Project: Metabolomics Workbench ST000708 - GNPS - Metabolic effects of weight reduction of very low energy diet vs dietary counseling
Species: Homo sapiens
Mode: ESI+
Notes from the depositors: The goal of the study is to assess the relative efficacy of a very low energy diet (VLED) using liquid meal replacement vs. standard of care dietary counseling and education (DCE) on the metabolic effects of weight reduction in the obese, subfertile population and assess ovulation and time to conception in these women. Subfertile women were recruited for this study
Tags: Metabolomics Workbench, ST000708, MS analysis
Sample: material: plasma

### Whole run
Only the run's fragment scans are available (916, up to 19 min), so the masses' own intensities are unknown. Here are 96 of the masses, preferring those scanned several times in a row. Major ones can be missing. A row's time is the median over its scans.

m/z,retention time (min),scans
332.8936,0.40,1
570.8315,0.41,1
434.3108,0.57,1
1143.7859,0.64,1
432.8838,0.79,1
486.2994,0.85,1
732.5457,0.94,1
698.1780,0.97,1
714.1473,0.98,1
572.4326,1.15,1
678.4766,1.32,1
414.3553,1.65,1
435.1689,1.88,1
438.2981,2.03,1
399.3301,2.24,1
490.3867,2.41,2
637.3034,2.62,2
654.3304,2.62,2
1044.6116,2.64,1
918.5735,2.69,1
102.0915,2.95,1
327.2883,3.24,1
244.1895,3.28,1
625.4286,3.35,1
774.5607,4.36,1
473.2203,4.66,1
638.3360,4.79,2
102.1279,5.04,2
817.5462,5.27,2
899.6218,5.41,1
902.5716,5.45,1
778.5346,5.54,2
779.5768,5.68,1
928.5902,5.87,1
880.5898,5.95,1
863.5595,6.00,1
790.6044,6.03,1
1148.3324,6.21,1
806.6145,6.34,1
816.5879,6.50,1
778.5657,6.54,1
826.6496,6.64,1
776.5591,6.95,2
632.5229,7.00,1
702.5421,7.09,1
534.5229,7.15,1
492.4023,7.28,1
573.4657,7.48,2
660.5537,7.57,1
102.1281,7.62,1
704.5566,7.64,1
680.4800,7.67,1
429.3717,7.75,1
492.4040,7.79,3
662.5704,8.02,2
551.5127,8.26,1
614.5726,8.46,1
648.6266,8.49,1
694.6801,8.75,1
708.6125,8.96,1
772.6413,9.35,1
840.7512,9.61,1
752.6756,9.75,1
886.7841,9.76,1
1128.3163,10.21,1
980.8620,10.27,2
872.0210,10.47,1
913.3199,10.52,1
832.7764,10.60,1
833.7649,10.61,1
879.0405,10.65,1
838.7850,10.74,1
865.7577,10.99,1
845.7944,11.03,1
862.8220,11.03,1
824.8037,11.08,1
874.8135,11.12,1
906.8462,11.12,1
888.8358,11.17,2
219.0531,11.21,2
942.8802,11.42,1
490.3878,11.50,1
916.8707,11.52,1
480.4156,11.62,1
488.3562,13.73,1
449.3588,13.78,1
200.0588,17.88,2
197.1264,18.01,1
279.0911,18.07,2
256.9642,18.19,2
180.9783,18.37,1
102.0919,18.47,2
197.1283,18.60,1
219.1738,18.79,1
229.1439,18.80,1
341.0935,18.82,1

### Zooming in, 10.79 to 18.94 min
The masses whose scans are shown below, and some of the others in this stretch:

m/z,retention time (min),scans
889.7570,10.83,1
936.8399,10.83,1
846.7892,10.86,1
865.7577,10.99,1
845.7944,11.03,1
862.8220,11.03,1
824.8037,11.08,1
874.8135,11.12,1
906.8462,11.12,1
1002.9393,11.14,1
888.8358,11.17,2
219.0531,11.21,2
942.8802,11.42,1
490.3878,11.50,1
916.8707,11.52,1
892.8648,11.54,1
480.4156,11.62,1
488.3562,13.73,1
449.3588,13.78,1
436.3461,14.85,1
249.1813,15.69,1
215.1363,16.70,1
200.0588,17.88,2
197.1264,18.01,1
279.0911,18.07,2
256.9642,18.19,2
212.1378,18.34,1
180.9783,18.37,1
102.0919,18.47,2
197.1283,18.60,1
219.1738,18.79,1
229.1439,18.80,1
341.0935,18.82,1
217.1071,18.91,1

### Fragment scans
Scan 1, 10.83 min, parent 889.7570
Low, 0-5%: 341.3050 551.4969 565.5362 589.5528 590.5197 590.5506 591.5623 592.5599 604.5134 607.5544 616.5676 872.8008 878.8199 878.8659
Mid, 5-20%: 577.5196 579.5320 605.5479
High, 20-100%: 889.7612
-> Tentative composition C57H102NaO5+.
Peak formulas, by exact mass: 341.3050: C21H41O3+ | 565.5362: C40H69O+ | 577.5196: C37H69O4+ | 889.7612: precursor

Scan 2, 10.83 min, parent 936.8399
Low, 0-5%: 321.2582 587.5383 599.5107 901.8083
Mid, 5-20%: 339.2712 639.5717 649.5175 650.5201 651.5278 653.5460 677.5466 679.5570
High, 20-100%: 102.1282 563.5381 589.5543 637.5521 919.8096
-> Tentative composition C61H110NO5+.
Peak formulas, by exact mass: 563.5381: C37H71O3+ | 589.5543: C39H73O3+ | 637.5521: C43H73O3+ | 639.5717: C43H75O3+ | 653.5460: C43H73O4+ | 919.8096: C61H107O5+ (NH3 lost)

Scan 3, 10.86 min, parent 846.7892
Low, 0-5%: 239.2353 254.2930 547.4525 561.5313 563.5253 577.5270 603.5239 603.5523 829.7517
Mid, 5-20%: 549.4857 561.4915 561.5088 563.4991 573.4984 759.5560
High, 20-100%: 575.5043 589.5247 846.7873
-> Tentative composition C54H104NO5+. This ion alone may not settle the call.
Peak formulas, by exact mass: 549.4857: C35H65O4+ | 575.5043: C37H67O4+ | 846.7873: precursor

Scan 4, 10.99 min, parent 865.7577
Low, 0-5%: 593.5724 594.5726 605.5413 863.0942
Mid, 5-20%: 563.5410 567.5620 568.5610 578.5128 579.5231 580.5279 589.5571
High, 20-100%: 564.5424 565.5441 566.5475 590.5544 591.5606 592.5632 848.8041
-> Composition C55H102NaO5+; not identified further. This ion alone may not settle the call.

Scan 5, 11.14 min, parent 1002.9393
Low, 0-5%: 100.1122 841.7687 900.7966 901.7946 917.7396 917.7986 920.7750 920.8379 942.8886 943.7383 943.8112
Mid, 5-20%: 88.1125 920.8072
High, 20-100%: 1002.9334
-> Low-mass fragments fit 100.1122 C6H14N+, 88.1125 C5H14N+.

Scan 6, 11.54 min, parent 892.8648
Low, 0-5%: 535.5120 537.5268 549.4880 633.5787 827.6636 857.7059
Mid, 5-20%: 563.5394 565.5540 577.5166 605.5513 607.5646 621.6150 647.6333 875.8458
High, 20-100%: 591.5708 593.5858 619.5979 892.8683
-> Composition C57H114NO5+; not identified further.

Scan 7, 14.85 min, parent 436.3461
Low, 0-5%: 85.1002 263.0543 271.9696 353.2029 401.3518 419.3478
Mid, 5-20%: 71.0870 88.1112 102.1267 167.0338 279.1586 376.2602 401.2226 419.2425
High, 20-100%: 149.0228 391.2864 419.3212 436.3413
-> Losses from the precursor: C2H7N to 391.2864. Low-mass fragments fit 102.1267 C6H16N+, 88.1112 C5H14N+.

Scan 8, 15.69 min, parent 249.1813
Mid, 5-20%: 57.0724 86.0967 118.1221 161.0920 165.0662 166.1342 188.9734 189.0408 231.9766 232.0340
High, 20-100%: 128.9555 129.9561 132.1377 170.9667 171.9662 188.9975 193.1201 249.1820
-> Low-mass fragments fit 161.0920 C6H13N2O3+, 132.1377 C7H18NO+, 118.1221 C6H16NO+, 86.0967 C5H12N+.

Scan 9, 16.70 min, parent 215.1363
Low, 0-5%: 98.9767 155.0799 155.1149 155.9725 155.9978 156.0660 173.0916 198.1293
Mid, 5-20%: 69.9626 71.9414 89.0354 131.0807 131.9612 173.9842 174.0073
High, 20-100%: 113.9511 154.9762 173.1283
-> Low-mass fragments fit 173.1283 C8H17N2O2+, 131.0807 C5H11N2O2+.

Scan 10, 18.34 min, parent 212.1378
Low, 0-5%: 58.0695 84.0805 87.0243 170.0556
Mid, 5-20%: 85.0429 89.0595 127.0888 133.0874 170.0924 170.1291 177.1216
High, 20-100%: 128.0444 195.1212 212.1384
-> Low-mass fragments fit 89.0595 C4H9O2+, 84.0805 C5H10N+.

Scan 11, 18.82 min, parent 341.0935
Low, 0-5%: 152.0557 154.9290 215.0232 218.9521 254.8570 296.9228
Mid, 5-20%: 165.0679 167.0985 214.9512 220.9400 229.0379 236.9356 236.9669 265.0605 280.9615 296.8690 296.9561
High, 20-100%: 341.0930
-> Tentative composition C19H18O4P+.

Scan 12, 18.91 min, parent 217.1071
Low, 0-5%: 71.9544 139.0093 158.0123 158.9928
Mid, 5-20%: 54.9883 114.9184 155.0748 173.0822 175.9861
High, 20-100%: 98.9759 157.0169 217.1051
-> Tentative composition C10H17O5+. The call may need more than this one scan. Some main peaks are unassigned, so the spectrum may be mixed.

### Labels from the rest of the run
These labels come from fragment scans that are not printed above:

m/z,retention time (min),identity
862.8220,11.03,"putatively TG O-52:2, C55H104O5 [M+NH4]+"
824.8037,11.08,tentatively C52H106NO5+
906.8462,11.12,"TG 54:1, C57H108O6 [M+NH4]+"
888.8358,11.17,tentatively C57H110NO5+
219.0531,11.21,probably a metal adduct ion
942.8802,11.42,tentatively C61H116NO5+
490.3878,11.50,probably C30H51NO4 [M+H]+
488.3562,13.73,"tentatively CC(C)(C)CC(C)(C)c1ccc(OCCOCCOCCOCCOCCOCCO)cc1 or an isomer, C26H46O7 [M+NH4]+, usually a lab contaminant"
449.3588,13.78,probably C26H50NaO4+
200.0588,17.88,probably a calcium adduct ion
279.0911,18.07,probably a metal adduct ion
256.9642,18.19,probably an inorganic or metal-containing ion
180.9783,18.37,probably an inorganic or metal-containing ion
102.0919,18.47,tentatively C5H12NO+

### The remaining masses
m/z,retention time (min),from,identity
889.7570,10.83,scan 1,tentatively C57H102NaO5+
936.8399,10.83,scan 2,tentatively C61H110NO5+
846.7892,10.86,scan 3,tentatively C54H104NO5+
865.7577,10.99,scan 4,probably C55H102NaO5+
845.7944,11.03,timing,probably [M+H]+ of the molecule that gives 862.8220 (putatively TG O-52:2)
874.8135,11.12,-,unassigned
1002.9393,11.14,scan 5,unassigned
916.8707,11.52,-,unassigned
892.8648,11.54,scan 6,probably C57H114NO5+
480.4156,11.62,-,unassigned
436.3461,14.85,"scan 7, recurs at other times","unassigned (perhaps background, or a peak's tail)"
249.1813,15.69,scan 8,unassigned
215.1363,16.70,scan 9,unassigned
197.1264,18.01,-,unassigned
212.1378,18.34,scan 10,unassigned
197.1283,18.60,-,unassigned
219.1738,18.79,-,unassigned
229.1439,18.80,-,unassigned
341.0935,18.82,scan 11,tentatively C19H18O4P+
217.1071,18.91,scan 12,tentatively C10H17O5+ (the spectrum may be mixed)

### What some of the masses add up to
- At 11.03 min, 2 masses probably come from one molecule, putatively TG O-52:2 (C55H104O5): 862.8220 [M+NH4]+ and 845.7944 [M+H]+.